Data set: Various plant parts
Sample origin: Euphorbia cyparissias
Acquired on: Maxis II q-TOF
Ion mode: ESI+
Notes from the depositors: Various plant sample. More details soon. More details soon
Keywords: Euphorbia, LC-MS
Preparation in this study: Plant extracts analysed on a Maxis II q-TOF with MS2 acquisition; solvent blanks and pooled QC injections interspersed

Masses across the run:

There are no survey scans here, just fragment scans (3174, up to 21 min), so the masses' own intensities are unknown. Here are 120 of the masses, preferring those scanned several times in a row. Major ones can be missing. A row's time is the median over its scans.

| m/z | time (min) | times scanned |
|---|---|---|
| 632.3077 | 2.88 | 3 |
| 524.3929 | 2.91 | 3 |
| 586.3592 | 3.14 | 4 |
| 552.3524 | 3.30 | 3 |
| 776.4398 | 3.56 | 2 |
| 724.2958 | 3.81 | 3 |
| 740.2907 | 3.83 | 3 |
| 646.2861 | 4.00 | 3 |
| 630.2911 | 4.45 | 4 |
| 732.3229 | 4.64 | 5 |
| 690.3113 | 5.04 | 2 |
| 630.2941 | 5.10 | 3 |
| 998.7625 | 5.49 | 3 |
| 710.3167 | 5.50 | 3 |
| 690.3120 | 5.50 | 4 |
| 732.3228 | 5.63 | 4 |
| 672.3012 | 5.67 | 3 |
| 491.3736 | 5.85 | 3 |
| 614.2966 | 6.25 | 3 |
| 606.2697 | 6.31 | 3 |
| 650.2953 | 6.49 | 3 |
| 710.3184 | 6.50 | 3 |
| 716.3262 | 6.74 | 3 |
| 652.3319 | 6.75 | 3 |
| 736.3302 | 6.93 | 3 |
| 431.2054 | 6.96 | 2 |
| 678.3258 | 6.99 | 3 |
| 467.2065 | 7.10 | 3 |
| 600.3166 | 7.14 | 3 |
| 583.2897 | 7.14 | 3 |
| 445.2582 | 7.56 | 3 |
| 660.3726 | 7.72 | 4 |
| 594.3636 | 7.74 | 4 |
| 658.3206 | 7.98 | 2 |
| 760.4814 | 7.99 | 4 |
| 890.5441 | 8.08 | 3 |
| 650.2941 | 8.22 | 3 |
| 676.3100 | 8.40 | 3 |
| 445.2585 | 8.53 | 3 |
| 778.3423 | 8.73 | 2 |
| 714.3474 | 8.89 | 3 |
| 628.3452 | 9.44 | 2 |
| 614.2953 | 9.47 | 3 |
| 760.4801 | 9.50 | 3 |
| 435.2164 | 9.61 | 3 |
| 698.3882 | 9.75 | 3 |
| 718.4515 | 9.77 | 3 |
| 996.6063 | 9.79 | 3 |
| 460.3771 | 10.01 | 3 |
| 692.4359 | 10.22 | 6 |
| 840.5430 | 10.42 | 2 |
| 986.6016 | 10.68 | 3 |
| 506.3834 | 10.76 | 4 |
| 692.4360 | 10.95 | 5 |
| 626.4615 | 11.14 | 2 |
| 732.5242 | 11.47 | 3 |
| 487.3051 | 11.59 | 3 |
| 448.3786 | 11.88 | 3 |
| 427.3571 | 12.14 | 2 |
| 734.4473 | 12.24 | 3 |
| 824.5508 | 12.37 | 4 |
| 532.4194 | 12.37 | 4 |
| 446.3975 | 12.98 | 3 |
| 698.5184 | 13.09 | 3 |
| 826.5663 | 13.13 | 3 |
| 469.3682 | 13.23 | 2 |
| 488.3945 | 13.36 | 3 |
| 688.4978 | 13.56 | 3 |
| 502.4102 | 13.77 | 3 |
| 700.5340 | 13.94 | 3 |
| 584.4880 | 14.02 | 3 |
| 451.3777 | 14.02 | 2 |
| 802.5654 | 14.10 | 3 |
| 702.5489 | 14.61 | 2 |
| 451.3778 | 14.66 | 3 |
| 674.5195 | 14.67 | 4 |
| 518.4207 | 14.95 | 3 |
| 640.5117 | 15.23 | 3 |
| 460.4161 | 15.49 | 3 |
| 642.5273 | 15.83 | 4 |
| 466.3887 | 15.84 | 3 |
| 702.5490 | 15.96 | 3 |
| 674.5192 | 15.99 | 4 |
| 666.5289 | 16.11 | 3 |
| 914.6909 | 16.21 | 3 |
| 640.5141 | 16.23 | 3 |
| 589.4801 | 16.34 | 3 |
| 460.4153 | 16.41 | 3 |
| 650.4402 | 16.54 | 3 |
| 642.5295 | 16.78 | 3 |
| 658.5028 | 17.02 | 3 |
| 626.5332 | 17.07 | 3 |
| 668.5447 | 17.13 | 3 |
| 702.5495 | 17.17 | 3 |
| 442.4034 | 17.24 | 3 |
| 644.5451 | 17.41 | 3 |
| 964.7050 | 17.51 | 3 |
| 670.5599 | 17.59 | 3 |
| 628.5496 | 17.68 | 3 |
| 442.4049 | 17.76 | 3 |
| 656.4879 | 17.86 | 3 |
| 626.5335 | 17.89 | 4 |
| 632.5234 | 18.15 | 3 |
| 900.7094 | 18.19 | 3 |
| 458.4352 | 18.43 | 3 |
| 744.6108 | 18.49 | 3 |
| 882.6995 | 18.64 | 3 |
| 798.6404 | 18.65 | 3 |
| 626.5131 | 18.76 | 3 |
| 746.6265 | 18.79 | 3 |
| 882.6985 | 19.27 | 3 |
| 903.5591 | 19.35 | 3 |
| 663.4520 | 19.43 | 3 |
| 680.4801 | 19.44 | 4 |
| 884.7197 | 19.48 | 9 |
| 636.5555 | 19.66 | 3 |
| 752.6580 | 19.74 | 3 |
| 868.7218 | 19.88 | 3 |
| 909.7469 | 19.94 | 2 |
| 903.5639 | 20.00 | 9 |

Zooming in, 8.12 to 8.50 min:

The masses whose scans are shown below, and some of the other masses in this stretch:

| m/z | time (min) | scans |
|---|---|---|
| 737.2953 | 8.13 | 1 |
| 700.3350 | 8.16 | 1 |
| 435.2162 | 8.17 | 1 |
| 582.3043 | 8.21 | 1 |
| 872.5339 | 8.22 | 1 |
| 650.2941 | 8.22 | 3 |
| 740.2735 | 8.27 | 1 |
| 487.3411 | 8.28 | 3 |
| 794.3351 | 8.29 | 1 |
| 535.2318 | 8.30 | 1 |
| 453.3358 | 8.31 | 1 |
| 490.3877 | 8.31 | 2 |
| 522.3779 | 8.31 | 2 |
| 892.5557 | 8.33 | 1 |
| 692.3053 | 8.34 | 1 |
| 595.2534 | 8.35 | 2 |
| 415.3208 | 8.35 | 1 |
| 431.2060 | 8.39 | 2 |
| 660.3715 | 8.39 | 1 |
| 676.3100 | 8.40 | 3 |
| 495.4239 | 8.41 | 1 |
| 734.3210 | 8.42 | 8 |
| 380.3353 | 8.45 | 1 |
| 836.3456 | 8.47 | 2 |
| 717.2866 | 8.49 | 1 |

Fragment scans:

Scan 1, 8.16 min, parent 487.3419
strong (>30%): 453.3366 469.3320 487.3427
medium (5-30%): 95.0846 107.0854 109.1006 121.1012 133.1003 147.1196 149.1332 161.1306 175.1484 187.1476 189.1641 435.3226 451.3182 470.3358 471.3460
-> Composition C30H47O5+; not identified further. (p = 0.91).
Peak formulas, by exact mass:
- 95.0846 = C7H11+
- 107.0854 = C8H11+
- 109.1006 = C8H13+
- 149.1332 = C11H17+
- 161.1306 = C12H17+
- 175.1484 = C13H19+
- 187.1476 = C14H19+
- 189.1641 = C14H21+
- 451.3182 = C30H43O3+ loss of 2 H2O
- 469.3320 = C30H45O4+ loss of H2O
- 487.3427 = precursor

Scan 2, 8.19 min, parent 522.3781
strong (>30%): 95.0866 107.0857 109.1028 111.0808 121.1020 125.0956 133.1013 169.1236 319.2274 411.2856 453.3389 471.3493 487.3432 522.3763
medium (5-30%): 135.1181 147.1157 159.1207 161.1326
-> Best ion formula, uncertain: C30H52NO6+. (p = 0.66).
Peak formulas, by exact mass:
- 95.0866 = C7H11+
- 107.0857 = C8H11+
- 109.1028 = C8H13+
- 111.0808 = C7H11O+
- 125.0956 = C8H13O+
- 135.1181 = C10H15+
- 147.1157 = C11H15+
- 161.1326 = C12H17+
- 169.1236 = C10H17O2+
- 319.2274 = C20H31O3+
- 411.2856 = C27H39O3+
- 487.3432 = C30H47O5+ loss of H2O + NH3
- 522.3763 = precursor

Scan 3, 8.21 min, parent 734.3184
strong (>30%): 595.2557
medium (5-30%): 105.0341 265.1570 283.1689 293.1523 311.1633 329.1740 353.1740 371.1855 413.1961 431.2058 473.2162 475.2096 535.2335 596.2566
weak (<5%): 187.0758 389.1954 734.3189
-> Tentatively C=C1C(OC(C)=O)C(OC(=O)c2ccccc2)C(=O)C(C)(C)C=CC(C)C(=O)C2(OC(C)=O)CC(C)C(OC(C)=O)C2C1OC(=O)c1ccccc1 or a related isomer (C40H44O12, [M+NH4]+). (p = 0.50).
Peak formulas, by exact mass:
- 105.0341 = C7H5O+
- 187.0758 = C12H11O2+
- 265.1570 = C19H21O+
- 283.1689 = C19H23O2+
- 293.1523 = C20H21O2+
- 311.1633 = C20H23O3+
- 329.1740 = C20H25O4+
- 353.1740 = C22H25O4+
- 371.1855 = C22H27O5+
- 389.1954 = C22H29O6+
- 431.2058 = C24H31O7+
- 473.2162 = C26H33O8+
- 475.2096 = C29H31O6+
- 535.2335 = C31H35O8+
- 595.2557 = C33H39O10+
- 734.3189 = precursor

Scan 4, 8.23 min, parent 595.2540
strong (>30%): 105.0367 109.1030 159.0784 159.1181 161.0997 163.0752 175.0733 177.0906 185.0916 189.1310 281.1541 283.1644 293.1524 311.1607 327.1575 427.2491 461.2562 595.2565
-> Best ion formula, uncertain: C33H39O10+. (p = 0.57).
Peak formulas, by exact mass:
- 159.0784 = C11H11O+
- 159.1181 = C12H15+
- 163.0752 = C10H11O2+
- 175.0733 = C11H11O2+
- 177.0906 = C11H13O2+
- 281.1541 = C19H21O2+
- 293.1524 = C20H21O2+
- 311.1607 = C20H23O3+
- 327.1575 = C20H23O4+
- 427.2491 = C26H35O5+
- 595.2565 = precursor

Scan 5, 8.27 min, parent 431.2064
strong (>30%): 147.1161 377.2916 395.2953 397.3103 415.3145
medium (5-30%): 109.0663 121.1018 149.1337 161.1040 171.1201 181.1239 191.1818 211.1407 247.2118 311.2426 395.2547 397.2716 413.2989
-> By mass alone: 149.1337 C11H17+, 109.0663 C7H9O+.

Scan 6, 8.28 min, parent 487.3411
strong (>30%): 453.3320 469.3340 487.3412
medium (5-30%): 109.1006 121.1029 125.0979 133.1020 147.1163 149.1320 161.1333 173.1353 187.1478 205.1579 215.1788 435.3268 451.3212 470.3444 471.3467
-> Composition C30H47O5+; not identified further. (p = 0.96).
Peak formulas, by exact mass:
- 109.1006 = C8H13+
- 147.1163 = C11H15+
- 149.1320 = C11H17+
- 161.1333 = C12H17+
- 187.1478 = C14H19+
- 205.1579 = C14H21O+
- 215.1788 = C16H23+
- 451.3212 = C30H43O3+ loss of 2 H2O
- 469.3340 = C30H45O4+ loss of H2O
- 487.3412 = precursor

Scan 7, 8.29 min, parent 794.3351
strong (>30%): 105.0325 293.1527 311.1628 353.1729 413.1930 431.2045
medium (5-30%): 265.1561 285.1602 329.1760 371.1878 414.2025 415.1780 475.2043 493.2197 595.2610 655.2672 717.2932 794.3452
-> C42H52NO14+; most likely C42H48O14 as [M+NH4]+. No structure assigned. (p = 0.94).
Peak formulas, by exact mass:
- 105.0325 = C7H5O+
- 265.1561 = C19H21O+
- 285.1602 = C22H21+
- 293.1527 = C20H21O2+
- 311.1628 = C20H23O3+
- 353.1729 = C22H25O4+
- 475.2043 = C18H35O14+
- 493.2197 = C29H33O7+
- 655.2672 = C35H43O12+
- 717.2932 = C40H45O12+ loss of C2H7NO2
- 794.3452 = precursor

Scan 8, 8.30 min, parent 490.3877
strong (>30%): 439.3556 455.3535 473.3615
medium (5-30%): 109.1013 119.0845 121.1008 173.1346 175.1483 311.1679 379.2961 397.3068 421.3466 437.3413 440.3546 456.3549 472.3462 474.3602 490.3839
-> Composition C30H52NO4+; not identified further. (p = 1.00).
Peak formulas, by exact mass:
- 109.1013 = C8H13+
- 119.0845 = C9H11+
- 175.1483 = C13H19+
- 379.2961 = C27H39O+
- 397.3068 = C27H41O2+
- 437.3413 = C30H45O2+ loss of 2 H2O + NH3
- 440.3546 = C29H46NO2+
- 455.3535 = C30H47O3+ loss of H2O + NH3
- 473.3615 = C30H49O4+ loss of NH3
- 474.3602 = C29H48NO4+ loss of CH4
- 490.3839 = precursor

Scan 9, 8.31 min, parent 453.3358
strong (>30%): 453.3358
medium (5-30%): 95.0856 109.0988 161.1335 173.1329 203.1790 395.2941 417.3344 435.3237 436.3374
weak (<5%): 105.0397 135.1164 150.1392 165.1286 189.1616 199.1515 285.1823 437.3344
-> Composition C30H45O3+; not identified further. (p = 0.92).
Peak formulas, by exact mass:
- 95.0856 = C7H11+
- 135.1164 = C10H15+
- 161.1335 = C12H17+
- 165.1286 = C11H17O+
- 173.1329 = C13H17+
- 189.1616 = C14H21+
- 203.1790 = C15H23+
- 285.1823 = C19H25O2+
- 395.2941 = C27H39O2+ loss of C3H6O
- 435.3237 = C30H43O2+ loss of H2O
- 453.3358 = precursor

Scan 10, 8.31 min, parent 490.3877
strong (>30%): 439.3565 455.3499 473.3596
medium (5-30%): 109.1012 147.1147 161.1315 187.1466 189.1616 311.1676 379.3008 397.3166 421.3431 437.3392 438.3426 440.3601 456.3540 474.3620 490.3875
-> C30H52NO4+; most likely C30H48O4 as [M+NH4]+. No structure assigned.

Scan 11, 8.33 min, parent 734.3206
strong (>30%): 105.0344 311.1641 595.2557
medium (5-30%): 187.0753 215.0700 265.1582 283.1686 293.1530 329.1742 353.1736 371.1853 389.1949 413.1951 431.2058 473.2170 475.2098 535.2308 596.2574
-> Tentatively C=C1C(OC(C)=O)C(OC(=O)c2ccccc2)C(=O)C(C)(C)C=CC(C)C(=O)C2(OC(C)=O)CC(C)C(OC(C)=O)C2C1OC(=O)c1ccccc1 or a related isomer (C40H44O12, [M+NH4]+). (p = 0.50).
Peak formulas, by exact mass:
- 105.0344 = C7H5O+
- 187.0753 = C12H11O2+
- 215.0700 = C13H11O3+
- 265.1582 = C19H21O+
- 283.1686 = C19H23O2+
- 293.1530 = C20H21O2+
- 311.1641 = C20H23O3+
- 329.1742 = C20H25O4+
- 353.1736 = C22H25O4+
- 371.1853 = C22H27O5+
- 389.1949 = C22H29O6+
- 413.1951 = C24H29O6+
- 431.2058 = C24H31O7+
- 473.2170 = C26H33O8+
- 475.2098 = C29H31O6+
- 535.2308 = C31H35O8+
- 595.2557 = C33H39O10+

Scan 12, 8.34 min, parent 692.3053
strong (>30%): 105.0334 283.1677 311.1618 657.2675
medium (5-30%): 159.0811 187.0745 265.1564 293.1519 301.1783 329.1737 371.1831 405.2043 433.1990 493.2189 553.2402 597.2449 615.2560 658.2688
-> C38H46NO11+; most likely C38H42O11 as [M+NH4]+. No structure assigned. (p = 0.94). Likely class: Prenol lipids.
Peak formulas, by exact mass:
- 105.0334 = C7H5O+
- 159.0811 = C11H11O+
- 187.0745 = C12H11O2+
- 265.1564 = C19H21O+
- 283.1677 = C19H23O2+
- 293.1519 = C20H21O2+
- 301.1783 = C19H25O3+
- 311.1618 = C20H23O3+
- 329.1737 = C20H25O4+
- 371.1831 = C22H27O5+
- 405.2043 = C26H29O4+
- 433.1990 = C27H29O5+
- 493.2189 = C29H33O7+
- 553.2402 = C31H37O9+
- 597.2449 = C36H37O8+
- 615.2560 = C36H39O9+ loss of C2H7NO2
- 657.2675 = C38H41O10+ loss of H2O + NH3

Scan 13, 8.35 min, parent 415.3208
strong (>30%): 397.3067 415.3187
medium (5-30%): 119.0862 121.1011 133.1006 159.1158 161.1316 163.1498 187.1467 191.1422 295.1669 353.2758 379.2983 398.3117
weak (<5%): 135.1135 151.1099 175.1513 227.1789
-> Composition C27H43O3+; not identified further. (p = 0.99). Likely class: Steroids and steroid derivatives.
Peak formulas, by exact mass:
- 119.0862 = C9H11+
- 151.1099 = C10H15O+
- 159.1158 = C12H15+
- 161.1316 = C12H17+
- 187.1467 = C14H19+
- 191.1422 = C13H19O+
- 227.1789 = C17H23+
- 379.2983 = C27H39O+ loss of 2 H2O
- 397.3067 = C27H41O2+ loss of H2O
- 415.3187 = precursor

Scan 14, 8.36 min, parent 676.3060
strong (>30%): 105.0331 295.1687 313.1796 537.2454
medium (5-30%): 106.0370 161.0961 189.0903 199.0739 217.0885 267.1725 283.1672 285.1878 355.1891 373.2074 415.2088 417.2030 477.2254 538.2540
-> C38H46NO10+; most likely C38H42O10 as [M+NH4]+. No structure assigned. (p = 0.98).
Peak formulas, by exact mass:
- 105.0331 = C7H5O+
- 161.0961 = C11H13O+
- 189.0903 = C12H13O2+
- 199.0739 = C13H11O2+
- 267.1725 = C19H23O+
- 283.1672 = C19H23O2+
- 295.1687 = C20H23O2+
- 313.1796 = C20H25O3+
- 355.1891 = C22H27O4+
- 373.2074 = C15H33O10+
- 415.2088 = C24H31O6+
- 417.2030 = C27H29O4+
- 477.2254 = C29H33O6+
- 537.2454 = C31H37O8+
- 538.2540 = C34H36NO5+

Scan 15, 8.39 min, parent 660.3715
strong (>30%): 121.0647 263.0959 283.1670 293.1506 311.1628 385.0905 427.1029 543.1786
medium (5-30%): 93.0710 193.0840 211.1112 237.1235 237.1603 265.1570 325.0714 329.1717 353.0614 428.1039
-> Best ion formula, uncertain: C36H54NO10+. A better scan would help confirm this. (p = 0.79).
Peak formulas, by exact mass:
- 93.0710 = C7H9+
- 121.0647 = C8H9O+
- 193.0840 = C11H13O3+
- 211.1112 = C15H15O+
- 265.1570 = C19H21O+
- 283.1670 = C19H23O2+
- 293.1506 = C20H21O2+
- 311.1628 = C20H23O3+
- 325.0714 = C18H13O6+
- 329.1717 = C20H25O4+

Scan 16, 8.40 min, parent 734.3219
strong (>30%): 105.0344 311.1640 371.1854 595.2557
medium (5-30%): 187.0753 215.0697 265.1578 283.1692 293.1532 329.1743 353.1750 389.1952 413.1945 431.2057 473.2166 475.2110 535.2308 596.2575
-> Tentatively C=C1C(OC(C)=O)C(OC(=O)c2ccccc2)C(=O)C(C)(C)C=CC(C)C(=O)C2(OC(C)=O)CC(C)C(OC(C)=O)C2C1OC(=O)c1ccccc1 or a related isomer (C40H44O12, [M+NH4]+). (p = 0.50).
Peak formulas, by exact mass:
- 105.0344 = C7H5O+
- 187.0753 = C12H11O2+
- 215.0697 = C13H11O3+
- 265.1578 = C19H21O+
- 283.1692 = C19H23O2+
- 293.1532 = C20H21O2+
- 311.1640 = C20H23O3+
- 329.1743 = C20H25O4+
- 353.1750 = C22H25O4+
- 371.1854 = C22H27O5+
- 389.1952 = C22H29O6+
- 413.1945 = C24H29O6+
- 431.2057 = C24H31O7+
- 473.2166 = C26H33O8+
- 535.2308 = C31H35O8+
- 595.2557 = C33H39O10+

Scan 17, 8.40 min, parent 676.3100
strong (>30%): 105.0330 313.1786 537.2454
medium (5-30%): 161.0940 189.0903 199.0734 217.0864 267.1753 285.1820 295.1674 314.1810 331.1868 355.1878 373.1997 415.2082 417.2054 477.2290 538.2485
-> C38H46NO10+; most likely C38H42O10 as [M+NH4]+. No structure assigned. (p = 0.99).
Peak formulas, by exact mass:
- 105.0330 = C7H5O+
- 161.0940 = C11H13O+
- 189.0903 = C12H13O2+
- 199.0734 = C13H11O2+
- 217.0864 = C13H13O3+
- 267.1753 = C19H23O+
- 285.1820 = C19H25O2+
- 295.1674 = C20H23O2+
- 313.1786 = C20H25O3+
- 331.1868 = C20H27O4+
- 355.1878 = C22H27O4+
- 373.1997 = C22H29O5+
- 415.2082 = C24H31O6+
- 417.2054 = C27H29O4+
- 477.2290 = C29H33O6+
- 537.2454 = C31H37O8+

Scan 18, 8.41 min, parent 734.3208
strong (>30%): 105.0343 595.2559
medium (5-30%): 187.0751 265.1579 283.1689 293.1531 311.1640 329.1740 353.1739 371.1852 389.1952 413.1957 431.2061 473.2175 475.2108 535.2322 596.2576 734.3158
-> Tentatively C=C1C(OC(C)=O)C(OC(=O)c2ccccc2)C(=O)C(C)(C)C=CC(C)C(=O)C2(OC(C)=O)CC(C)C(OC(C)=O)C2C1OC(=O)c1ccccc1 or a related isomer (C40H44O12, [M+NH4]+). (p = 0.50).
Peak formulas, by exact mass:
- 105.0343 = C7H5O+
- 187.0751 = C12H11O2+
- 265.1579 = C19H21O+
- 283.1689 = C19H23O2+
- 293.1531 = C20H21O2+
- 311.1640 = C20H23O3+
- 329.1740 = C20H25O4+
- 353.1739 = C22H25O4+
- 371.1852 = C22H27O5+
- 389.1952 = C22H29O6+
- 413.1957 = C24H29O6+
- 431.2061 = C24H31O7+
- 473.2175 = C26H33O8+
- 535.2322 = C31H35O8+
- 595.2559 = C33H39O10+
- 734.3158 = precursor

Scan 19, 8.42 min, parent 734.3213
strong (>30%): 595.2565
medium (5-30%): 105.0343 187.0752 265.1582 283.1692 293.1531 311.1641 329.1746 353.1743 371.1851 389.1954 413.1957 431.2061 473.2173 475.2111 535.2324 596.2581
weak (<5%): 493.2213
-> Tentatively C=C1C(OC(C)=O)C(OC(=O)c2ccccc2)C(=O)C(C)(C)C=CC(C)C(=O)C2(OC(C)=O)CC(C)C(OC(C)=O)C2C1OC(=O)c1ccccc1 or a related isomer (C40H44O12, [M+NH4]+). (p = 0.50).
Peak formulas, by exact mass:
- 105.0343 = C7H5O+
- 187.0752 = C12H11O2+
- 265.1582 = C19H21O+
- 283.1692 = C19H23O2+
- 293.1531 = C20H21O2+
- 311.1641 = C20H23O3+
- 329.1746 = C20H25O4+
- 353.1743 = C22H25O4+
- 371.1851 = C22H27O5+
- 389.1954 = C22H29O6+
- 413.1957 = C24H29O6+
- 431.2061 = C24H31O7+
- 473.2173 = C26H33O8+
- 535.2324 = C31H35O8+
- 595.2565 = C33H39O10+

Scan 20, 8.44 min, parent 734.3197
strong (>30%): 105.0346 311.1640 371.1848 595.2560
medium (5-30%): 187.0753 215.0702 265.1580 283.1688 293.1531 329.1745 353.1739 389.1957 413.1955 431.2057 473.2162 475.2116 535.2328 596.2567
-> Tentatively C=C1C(OC(C)=O)C(OC(=O)c2ccccc2)C(=O)C(C)(C)C=CC(C)C(=O)C2(OC(C)=O)CC(C)C(OC(C)=O)C2C1OC(=O)c1ccccc1 or a related isomer (C40H44O12, [M+NH4]+). (p = 0.50).
Peak formulas, by exact mass:
- 105.0346 = C7H5O+
- 187.0753 = C12H11O2+
- 215.0702 = C13H11O3+
- 265.1580 = C19H21O+
- 283.1688 = C19H23O2+
- 293.1531 = C20H21O2+
- 311.1640 = C20H23O3+
- 329.1745 = C20H25O4+
- 353.1739 = C22H25O4+
- 371.1848 = C22H27O5+
- 389.1957 = C22H29O6+
- 413.1955 = C24H29O6+
- 431.2057 = C24H31O7+
- 473.2162 = C26H33O8+
- 535.2328 = C31H35O8+
- 595.2560 = C33H39O10+

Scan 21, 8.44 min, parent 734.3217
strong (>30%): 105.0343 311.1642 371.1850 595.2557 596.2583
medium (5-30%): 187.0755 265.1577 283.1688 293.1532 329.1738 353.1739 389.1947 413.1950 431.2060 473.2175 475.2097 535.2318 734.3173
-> Composition C40H48NO12+; not identified further. (p = 1.00).
Peak formulas, by exact mass:
- 105.0343 = C7H5O+
- 187.0755 = C12H11O2+
- 265.1577 = C19H21O+
- 283.1688 = C19H23O2+
- 293.1532 = C20H21O2+
- 311.1642 = C20H23O3+
- 329.1738 = C20H25O4+
- 353.1739 = C22H25O4+
- 371.1850 = C22H27O5+
- 389.1947 = C22H29O6+
- 413.1950 = C24H29O6+
- 431.2060 = C24H31O7+
- 473.2175 = C26H33O8+
- 475.2097 = C29H31O6+
- 535.2318 = C31H35O8+
- 595.2557 = C33H39O10+
- 734.3173 = precursor

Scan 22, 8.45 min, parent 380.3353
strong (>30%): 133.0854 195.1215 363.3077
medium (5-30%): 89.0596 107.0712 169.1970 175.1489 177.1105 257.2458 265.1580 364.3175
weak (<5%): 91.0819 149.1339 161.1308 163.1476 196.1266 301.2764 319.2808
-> [M+NH4]+ of C20H42O5: 3,6,9,12-Tetraoxatetracosan-1-ol, CCCCCCCCCCCCOCCOCCOCCOCCO, or an isomer much like it. (p = 0.92). Likely class: Organooxygen compounds.
Peak formulas, by exact mass:
- 107.0712 = C4H11O3+
- 175.1489 = C13H19+
- 195.1215 = C8H19O5+
- 363.3077 = C20H43O5+ loss of NH3
Chance of each structure for C20H42O5 [M+NH4]+:
- 3,6,9,12-Tetraoxatetracosan-1-ol, CCCCCCCCCCCCOCCOCCOCCOCCO, p=41%
- none of these, p=59%

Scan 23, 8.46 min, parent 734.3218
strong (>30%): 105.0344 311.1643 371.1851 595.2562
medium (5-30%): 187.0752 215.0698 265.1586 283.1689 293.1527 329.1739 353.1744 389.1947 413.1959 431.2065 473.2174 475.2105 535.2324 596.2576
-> Tentatively C=C1C(OC(C)=O)C(OC(=O)c2ccccc2)C(=O)C(C)(C)C=CC(C)C(=O)C2(OC(C)=O)CC(C)C(OC(C)=O)C2C1OC(=O)c1ccccc1 or a related isomer (C40H44O12, [M+NH4]+). (p = 0.50).
Peak formulas, by exact mass:
- 105.0344 = C7H5O+
- 187.0752 = C12H11O2+
- 215.0698 = C13H11O3+
- 265.1586 = C19H21O+
- 283.1689 = C19H23O2+
- 293.1527 = C20H21O2+
- 311.1643 = C20H23O3+
- 329.1739 = C20H25O4+
- 353.1744 = C22H25O4+
- 371.1851 = C22H27O5+
- 389.1947 = C22H29O6+
- 413.1959 = C24H29O6+
- 473.2174 = C26H33O8+
- 475.2105 = C29H31O6+
- 535.2324 = C31H35O8+
- 595.2562 = C33H39O10+

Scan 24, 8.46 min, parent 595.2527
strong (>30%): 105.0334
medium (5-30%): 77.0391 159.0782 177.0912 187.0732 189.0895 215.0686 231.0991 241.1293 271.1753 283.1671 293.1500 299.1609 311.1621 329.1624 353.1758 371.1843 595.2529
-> Best ion formula, uncertain: C33H39O10+. (p = 0.57).
Peak formulas, by exact mass:
- 77.0391 = C6H5+
- 105.0334 = C7H5O+
- 159.0782 = C11H11O+
- 177.0912 = C11H13O2+
- 187.0732 = C12H11O2+
- 189.0895 = C12H13O2+
- 215.0686 = C13H11O3+
- 231.0991 = C14H15O3+
- 241.1293 = C9H21O7+
- 283.1671 = C19H23O2+
- 293.1500 = C20H21O2+
- 299.1609 = C19H23O3+
- 311.1621 = C20H23O3+
- 329.1624 = C16H25O7+
- 371.1843 = C22H27O5+
- 595.2529 = precursor

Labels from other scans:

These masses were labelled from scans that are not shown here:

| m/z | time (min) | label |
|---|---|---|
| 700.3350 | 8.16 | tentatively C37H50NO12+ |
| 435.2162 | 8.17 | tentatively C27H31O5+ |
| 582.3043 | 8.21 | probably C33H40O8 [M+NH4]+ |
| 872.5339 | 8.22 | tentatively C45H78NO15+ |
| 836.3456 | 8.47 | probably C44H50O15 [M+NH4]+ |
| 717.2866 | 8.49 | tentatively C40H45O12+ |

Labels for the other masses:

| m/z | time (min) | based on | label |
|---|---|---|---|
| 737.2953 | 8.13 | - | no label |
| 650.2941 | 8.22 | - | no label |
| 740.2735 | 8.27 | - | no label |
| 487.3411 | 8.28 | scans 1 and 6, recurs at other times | C30H47O5+ (perhaps background, or a peak's tail) |
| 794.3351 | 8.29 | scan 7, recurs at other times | probably C42H48O14 [M+NH4]+ (perhaps background, or a peak's tail) |
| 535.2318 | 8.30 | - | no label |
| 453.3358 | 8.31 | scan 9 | C30H45O3+ |
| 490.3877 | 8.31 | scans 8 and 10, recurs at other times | probably C30H48O4 [M+NH4]+ (perhaps background, or a peak's tail) |
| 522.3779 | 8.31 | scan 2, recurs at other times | tentatively C30H52NO6+ (perhaps background, or a peak's tail) |
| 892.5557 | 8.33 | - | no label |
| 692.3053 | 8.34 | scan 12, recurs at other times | probably C38H42O11 [M+NH4]+ (perhaps background, or a peak's tail) |
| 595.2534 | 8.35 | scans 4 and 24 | tentatively C33H39O10+ |
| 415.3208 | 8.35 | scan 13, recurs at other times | C27H43O3+ (perhaps background, or a peak's tail) |
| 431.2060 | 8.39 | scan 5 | no label |
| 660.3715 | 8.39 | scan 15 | tentatively C36H54NO10+ |
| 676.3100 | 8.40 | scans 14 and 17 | probably C38H42O10 [M+NH4]+ |
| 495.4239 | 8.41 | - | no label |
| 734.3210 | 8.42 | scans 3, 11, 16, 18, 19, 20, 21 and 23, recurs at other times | tentatively C=C1C(OC(C)=O)C(OC(=O)c2ccccc2)C(=O)C(C)(C)C=CC(C)C(=O)C2(OC(C)=O)CC(C)C(OC(C)=O)C2C1OC(=O)c1ccccc1 or an isomer, C40H44O12 [M+NH4]+ (perhaps background, or a peak's tail) |
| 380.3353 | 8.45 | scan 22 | 3,6,9,12-Tetraoxatetracosan-1-ol or an isomer, C20H42O5 [M+NH4]+, usually a lab contaminant |